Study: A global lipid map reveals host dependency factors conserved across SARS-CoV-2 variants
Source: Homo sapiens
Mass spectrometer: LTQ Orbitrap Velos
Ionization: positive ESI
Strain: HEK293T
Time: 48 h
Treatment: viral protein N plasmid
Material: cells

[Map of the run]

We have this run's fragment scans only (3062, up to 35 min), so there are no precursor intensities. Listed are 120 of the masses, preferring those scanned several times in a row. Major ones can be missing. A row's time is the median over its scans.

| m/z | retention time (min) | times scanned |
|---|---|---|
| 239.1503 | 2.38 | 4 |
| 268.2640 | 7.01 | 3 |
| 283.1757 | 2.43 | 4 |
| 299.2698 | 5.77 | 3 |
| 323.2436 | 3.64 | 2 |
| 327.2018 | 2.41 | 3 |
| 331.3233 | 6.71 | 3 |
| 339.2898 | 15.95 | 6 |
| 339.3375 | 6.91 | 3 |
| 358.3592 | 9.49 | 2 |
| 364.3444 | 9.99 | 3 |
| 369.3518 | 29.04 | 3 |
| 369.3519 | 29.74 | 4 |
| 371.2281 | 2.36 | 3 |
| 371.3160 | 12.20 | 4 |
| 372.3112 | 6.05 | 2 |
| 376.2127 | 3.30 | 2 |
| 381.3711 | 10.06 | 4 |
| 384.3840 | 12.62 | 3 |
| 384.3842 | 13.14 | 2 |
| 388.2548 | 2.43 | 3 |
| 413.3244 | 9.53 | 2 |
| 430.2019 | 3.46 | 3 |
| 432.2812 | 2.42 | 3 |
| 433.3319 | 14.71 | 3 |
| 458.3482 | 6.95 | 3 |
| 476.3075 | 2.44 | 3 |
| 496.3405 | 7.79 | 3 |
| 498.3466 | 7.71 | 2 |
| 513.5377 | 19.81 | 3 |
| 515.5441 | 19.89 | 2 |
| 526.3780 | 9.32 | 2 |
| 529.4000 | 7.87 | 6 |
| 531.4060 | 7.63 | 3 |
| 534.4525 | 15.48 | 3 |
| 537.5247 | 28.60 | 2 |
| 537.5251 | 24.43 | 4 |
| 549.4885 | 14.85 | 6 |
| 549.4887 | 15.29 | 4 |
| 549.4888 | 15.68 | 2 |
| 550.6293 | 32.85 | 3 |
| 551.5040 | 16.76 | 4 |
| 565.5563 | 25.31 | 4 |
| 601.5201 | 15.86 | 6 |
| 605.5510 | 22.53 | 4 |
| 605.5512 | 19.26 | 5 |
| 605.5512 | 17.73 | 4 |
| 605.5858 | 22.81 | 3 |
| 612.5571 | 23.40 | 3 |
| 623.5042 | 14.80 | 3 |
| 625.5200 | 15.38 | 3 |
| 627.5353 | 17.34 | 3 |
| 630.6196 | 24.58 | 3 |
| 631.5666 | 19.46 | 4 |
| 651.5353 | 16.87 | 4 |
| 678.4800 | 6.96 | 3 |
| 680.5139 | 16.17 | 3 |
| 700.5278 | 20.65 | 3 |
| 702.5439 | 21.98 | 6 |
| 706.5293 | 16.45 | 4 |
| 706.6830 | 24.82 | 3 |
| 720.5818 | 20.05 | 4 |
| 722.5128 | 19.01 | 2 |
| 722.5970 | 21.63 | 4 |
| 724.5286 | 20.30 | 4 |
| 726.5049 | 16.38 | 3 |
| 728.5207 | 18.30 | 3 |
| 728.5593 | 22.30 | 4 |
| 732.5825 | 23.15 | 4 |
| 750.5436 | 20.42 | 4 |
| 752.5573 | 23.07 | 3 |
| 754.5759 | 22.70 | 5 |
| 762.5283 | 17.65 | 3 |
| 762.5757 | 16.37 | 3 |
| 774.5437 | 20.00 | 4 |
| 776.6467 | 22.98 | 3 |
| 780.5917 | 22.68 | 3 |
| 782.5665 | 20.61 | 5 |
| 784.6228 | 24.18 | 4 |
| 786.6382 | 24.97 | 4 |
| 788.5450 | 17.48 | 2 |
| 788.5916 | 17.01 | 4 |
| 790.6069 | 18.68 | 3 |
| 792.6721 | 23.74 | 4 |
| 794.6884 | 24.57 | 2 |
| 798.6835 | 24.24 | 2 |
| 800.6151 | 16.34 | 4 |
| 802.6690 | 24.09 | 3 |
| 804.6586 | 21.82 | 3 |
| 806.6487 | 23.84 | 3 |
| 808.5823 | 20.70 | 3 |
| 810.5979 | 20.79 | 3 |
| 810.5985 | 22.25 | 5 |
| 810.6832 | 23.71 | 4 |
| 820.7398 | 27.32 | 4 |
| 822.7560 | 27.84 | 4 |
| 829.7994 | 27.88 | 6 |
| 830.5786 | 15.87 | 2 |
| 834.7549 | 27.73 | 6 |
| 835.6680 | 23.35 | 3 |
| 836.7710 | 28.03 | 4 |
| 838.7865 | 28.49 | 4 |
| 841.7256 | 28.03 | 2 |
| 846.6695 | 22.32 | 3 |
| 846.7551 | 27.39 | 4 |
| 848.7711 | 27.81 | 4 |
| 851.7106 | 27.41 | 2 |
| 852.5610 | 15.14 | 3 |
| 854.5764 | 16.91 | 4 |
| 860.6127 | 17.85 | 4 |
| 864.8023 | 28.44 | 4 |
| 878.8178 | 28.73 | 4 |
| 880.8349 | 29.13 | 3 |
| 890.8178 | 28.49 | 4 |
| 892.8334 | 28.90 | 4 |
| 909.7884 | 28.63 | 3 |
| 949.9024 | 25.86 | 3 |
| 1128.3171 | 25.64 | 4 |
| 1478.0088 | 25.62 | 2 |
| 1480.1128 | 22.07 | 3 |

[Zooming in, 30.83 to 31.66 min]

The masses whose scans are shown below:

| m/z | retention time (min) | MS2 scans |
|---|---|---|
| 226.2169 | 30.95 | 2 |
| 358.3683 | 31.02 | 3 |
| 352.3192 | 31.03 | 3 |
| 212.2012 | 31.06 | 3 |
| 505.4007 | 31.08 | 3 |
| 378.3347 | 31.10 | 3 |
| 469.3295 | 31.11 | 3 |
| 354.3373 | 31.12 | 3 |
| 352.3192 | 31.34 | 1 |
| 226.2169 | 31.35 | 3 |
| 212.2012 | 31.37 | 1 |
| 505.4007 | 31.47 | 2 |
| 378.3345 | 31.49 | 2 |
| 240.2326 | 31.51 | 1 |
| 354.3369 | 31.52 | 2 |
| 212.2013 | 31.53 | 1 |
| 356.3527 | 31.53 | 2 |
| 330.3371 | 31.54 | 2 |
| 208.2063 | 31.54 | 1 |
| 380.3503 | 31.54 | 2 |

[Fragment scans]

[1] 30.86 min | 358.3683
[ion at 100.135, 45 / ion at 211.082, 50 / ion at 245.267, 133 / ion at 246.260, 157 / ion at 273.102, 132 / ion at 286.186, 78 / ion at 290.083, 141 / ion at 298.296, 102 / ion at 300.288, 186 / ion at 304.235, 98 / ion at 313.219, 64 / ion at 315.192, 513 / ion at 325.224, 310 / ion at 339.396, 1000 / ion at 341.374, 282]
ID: The ion is C22H48NO2+. Much of the strong signal is not assigned to this ion.

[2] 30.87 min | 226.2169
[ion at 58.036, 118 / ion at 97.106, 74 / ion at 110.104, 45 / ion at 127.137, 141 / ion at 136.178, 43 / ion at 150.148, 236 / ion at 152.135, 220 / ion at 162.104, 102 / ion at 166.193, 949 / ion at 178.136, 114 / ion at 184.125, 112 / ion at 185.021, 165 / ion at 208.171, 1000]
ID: Best ion formula, uncertain: C14H28NO+. A better scan would help confirm this. Much of the strong signal is not assigned to this ion.

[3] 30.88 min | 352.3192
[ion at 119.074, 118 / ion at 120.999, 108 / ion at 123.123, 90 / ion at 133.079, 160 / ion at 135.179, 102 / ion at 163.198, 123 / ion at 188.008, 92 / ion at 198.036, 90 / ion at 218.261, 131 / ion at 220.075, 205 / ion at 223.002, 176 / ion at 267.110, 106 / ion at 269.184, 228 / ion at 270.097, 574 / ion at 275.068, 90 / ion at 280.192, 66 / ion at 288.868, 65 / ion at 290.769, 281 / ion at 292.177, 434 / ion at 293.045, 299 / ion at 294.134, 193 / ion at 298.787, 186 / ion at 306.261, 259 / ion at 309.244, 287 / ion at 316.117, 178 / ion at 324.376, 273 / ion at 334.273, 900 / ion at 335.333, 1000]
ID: Best ion formula, uncertain: C20H43NNaO2+. Another ion of the same compound would help confirm this. Much of the strong signal is not assigned to this ion.

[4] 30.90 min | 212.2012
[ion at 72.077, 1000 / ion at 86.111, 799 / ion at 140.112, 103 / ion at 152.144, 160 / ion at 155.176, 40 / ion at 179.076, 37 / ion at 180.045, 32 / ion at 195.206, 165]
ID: Best ion formula, uncertain: C13H26NO+. Much of the strong signal is not assigned to this ion.

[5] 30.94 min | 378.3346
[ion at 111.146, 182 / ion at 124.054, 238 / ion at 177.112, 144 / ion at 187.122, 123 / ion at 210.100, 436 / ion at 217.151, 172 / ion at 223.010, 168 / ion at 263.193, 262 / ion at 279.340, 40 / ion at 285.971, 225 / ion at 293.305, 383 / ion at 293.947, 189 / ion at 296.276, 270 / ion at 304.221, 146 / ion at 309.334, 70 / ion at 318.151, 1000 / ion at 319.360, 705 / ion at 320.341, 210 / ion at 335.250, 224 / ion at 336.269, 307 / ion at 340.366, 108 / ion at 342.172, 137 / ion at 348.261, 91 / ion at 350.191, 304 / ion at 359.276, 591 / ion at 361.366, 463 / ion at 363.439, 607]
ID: Best ion formula, uncertain: C22H45NNaO2+. Another ion of the same compound would help confirm this. Much of the strong signal is not assigned to this ion.

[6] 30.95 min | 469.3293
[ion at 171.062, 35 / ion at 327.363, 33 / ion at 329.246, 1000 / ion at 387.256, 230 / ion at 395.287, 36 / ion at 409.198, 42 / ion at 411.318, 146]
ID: C28H46NaO4+; most likely C28H46O4 as [M+Na]+. No structure assigned. Class: Benzene and substituted derivatives. A better scan would help confirm this.
Fragment ions: 329.246 C20H34NaO2+

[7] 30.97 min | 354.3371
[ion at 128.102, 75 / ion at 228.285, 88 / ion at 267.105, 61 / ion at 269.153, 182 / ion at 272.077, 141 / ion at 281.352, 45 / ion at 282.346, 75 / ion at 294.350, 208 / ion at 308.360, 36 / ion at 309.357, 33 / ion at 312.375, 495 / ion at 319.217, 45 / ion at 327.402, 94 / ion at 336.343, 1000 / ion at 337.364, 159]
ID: Best ion formula, uncertain: C22H44NO2+. Much of the strong signal is not assigned to this ion.

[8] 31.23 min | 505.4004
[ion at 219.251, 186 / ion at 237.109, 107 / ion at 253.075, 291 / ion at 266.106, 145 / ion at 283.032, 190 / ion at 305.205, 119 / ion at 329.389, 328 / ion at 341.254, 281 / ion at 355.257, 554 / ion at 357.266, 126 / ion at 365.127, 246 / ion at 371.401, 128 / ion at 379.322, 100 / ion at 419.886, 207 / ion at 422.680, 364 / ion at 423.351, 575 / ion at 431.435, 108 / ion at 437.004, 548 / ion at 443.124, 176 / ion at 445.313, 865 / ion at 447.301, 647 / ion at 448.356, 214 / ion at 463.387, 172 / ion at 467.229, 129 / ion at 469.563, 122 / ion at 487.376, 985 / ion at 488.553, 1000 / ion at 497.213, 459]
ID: Best ion formula, uncertain: C30H53N2O4+. A better scan would help confirm this. Much of the strong signal is not assigned to this ion.

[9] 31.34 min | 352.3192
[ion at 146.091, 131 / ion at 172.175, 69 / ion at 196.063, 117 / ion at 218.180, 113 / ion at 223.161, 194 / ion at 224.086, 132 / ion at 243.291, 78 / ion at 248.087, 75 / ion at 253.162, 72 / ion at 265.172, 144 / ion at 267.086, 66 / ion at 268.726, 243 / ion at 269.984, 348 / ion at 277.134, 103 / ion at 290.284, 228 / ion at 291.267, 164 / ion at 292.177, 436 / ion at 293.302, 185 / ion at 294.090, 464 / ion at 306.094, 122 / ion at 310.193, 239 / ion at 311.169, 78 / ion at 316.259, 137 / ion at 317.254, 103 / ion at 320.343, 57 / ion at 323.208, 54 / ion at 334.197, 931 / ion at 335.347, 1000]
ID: Best ion formula, uncertain: C20H43NNaO2+. Another ion of the same compound would help confirm this. Much of the strong signal is not assigned to this ion.

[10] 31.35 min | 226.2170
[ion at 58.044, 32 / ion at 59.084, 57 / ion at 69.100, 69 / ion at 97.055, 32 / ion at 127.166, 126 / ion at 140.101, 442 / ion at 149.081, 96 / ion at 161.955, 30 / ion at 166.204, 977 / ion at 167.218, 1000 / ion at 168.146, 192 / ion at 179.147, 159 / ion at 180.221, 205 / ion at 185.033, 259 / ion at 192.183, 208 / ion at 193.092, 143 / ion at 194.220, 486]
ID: Best ion formula, uncertain: C14H28NO+. A better scan would help confirm this. Much of the strong signal is not assigned to this ion.

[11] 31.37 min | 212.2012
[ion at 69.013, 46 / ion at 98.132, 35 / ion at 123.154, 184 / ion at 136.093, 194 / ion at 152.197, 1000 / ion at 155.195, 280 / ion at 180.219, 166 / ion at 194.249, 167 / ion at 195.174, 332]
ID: Best ion formula, uncertain: C13H26NO+. Much of the strong signal is not assigned to this ion.

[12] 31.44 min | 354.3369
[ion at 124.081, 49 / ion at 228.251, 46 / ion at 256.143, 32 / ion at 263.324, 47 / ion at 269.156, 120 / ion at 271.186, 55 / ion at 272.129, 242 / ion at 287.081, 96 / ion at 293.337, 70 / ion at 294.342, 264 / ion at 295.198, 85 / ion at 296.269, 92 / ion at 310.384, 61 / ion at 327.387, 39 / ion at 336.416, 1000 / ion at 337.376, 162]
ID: Best ion formula, uncertain: C22H44NO2+. Much of the strong signal is not assigned to this ion.

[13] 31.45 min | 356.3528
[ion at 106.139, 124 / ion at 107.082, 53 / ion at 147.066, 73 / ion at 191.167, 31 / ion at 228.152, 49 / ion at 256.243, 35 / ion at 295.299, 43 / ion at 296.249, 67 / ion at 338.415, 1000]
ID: The ion is C22H46NO2+. Much of the strong signal is not assigned to this ion.

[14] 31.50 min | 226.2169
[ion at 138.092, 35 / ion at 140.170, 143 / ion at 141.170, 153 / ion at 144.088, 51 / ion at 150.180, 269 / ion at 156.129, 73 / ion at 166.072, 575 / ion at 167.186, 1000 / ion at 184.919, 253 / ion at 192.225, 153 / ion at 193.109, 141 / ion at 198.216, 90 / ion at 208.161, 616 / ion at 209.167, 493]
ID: Best ion formula, uncertain: C14H28NO+. A better scan would help confirm this. Much of the strong signal is not assigned to this ion.

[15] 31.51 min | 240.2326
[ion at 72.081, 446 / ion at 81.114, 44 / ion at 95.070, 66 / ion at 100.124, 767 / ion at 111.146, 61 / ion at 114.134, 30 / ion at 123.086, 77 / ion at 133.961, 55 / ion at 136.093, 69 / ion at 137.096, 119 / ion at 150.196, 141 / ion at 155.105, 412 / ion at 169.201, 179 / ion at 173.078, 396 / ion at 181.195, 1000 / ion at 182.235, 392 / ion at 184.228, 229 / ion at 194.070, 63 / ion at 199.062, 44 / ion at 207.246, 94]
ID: Best ion formula, uncertain: C15H30NO+.

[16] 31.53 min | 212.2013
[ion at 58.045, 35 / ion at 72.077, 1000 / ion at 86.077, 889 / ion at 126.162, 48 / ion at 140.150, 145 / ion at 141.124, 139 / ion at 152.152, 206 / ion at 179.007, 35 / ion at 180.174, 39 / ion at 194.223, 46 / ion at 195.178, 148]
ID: Best ion formula, uncertain: C13H26NO+. A better scan would help confirm this. Much of the strong signal is not assigned to this ion.

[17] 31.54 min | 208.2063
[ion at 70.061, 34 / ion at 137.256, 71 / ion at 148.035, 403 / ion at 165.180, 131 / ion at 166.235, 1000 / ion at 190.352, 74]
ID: Best ion formula, uncertain: C14H26N+. Much of the strong signal is not assigned to this ion.

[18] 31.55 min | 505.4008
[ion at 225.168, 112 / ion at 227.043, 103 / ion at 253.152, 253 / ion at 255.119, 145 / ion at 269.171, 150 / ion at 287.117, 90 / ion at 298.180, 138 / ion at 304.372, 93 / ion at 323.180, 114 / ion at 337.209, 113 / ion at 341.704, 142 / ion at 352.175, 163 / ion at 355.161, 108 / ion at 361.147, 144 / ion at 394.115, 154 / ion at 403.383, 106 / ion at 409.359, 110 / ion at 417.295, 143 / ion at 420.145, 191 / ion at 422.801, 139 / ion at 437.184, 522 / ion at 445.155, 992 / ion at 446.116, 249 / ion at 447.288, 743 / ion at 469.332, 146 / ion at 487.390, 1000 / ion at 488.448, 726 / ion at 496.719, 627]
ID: Best ion formula, uncertain: C30H53N2O4+. Much of the strong signal is not assigned to this ion.

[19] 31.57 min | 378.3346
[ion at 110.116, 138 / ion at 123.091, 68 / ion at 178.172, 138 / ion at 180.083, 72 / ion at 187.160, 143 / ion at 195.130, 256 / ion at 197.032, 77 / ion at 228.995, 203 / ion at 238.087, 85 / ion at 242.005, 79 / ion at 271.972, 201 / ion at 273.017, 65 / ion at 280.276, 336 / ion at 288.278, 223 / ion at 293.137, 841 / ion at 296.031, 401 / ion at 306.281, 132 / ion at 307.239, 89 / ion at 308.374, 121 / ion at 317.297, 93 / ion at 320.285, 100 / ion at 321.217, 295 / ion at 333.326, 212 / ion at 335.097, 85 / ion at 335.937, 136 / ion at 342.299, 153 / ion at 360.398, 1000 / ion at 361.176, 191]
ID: The ion is C22H45NNaO2+. Another ion of the same compound would help confirm this. Much of the strong signal is not assigned to this ion.

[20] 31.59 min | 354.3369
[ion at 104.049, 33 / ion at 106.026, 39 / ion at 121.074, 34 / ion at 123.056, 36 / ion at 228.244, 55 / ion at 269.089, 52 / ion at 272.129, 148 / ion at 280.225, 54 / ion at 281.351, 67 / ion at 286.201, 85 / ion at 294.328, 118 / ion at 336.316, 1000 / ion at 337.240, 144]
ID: Best ion formula, uncertain: C22H44NO2+. Much of the strong signal is not assigned to this ion.

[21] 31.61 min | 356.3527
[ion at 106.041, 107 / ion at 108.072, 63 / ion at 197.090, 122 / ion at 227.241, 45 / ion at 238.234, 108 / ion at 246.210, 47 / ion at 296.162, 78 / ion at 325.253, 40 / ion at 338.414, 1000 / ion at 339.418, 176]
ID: Best ion formula, uncertain: C22H46NO2+. Much of the strong signal is not assigned to this ion.

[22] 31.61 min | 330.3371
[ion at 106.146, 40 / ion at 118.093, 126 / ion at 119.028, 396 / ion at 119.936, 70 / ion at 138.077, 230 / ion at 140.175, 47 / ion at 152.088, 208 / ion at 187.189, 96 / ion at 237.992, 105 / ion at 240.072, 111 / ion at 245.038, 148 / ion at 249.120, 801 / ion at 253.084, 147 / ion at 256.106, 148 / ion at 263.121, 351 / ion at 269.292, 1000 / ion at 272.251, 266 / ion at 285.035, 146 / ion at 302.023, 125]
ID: The ion is C20H44NO2+. Much of the strong signal is not assigned to this ion.

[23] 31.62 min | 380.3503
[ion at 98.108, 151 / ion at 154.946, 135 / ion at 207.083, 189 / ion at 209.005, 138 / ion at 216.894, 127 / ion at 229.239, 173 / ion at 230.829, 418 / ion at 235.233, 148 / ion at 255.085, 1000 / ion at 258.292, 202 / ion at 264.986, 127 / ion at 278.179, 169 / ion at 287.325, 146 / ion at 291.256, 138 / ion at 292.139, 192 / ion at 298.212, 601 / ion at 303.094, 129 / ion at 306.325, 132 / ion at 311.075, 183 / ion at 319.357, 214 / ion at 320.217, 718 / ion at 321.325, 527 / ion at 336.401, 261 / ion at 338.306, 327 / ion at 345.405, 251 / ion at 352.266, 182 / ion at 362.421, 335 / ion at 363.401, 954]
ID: Best ion formula, uncertain: C22H47NNaO2+. Another ion of the same compound would help confirm this. Much of the strong signal is not assigned to this ion.

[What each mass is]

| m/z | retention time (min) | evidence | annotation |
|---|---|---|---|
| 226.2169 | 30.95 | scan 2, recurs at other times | tentatively C14H28NO+ (the spectrum may be mixed) (perhaps background, or a peak's tail) |
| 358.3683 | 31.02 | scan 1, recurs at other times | probably C22H48NO2+ (the spectrum may be mixed) (perhaps background, or a peak's tail) |
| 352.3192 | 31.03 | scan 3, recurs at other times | tentatively C20H43NNaO2+ (the spectrum may be mixed) (perhaps background, or a peak's tail) |
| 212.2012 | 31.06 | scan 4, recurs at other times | tentatively C13H26NO+ (the spectrum may be mixed) (perhaps background, or a peak's tail) |
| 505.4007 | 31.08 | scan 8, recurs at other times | tentatively C30H53N2O4+ (the spectrum may be mixed) (perhaps background, or a peak's tail) |
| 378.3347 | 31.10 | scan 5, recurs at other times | tentatively C22H45NNaO2+ (the spectrum may be mixed) (perhaps background, or a peak's tail) |
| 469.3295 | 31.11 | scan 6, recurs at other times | probably C28H46O4 [M+Na]+ (perhaps background, or a peak's tail) |
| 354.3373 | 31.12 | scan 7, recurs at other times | tentatively C22H44NO2+ (the spectrum may be mixed) (perhaps background, or a peak's tail) |
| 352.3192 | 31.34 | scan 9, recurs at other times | tentatively C20H43NNaO2+ (the spectrum may be mixed) (perhaps background, or a peak's tail) |
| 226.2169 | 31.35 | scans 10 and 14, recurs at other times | tentatively C14H28NO+ (the spectrum may be mixed) (perhaps background, or a peak's tail) |
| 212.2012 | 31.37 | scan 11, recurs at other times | tentatively C13H26NO+ (the spectrum may be mixed) (perhaps background, or a peak's tail) |
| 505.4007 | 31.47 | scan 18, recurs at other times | tentatively C30H53N2O4+ (the spectrum may be mixed) (perhaps background, or a peak's tail) |
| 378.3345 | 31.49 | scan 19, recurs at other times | probably C22H45NNaO2+ (the spectrum may be mixed) (perhaps background, or a peak's tail) |
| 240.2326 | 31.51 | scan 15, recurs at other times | tentatively C15H30NO+ (perhaps background, or a peak's tail) |
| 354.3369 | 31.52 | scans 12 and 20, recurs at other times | tentatively C22H44NO2+ (the spectrum may be mixed) (perhaps background, or a peak's tail) |
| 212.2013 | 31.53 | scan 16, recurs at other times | tentatively C13H26NO+ (the spectrum may be mixed) (perhaps background, or a peak's tail) |
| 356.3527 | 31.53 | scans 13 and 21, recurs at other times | probably C22H46NO2+ (the spectrum may be mixed) (perhaps background, or a peak's tail) |
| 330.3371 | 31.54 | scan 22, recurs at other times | probably C20H44NO2+ (the spectrum may be mixed) (perhaps background, or a peak's tail) |
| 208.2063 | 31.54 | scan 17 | tentatively C14H26N+ (the spectrum may be mixed) |
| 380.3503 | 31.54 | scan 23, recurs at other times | tentatively C22H47NNaO2+ (the spectrum may be mixed) (perhaps background, or a peak's tail) |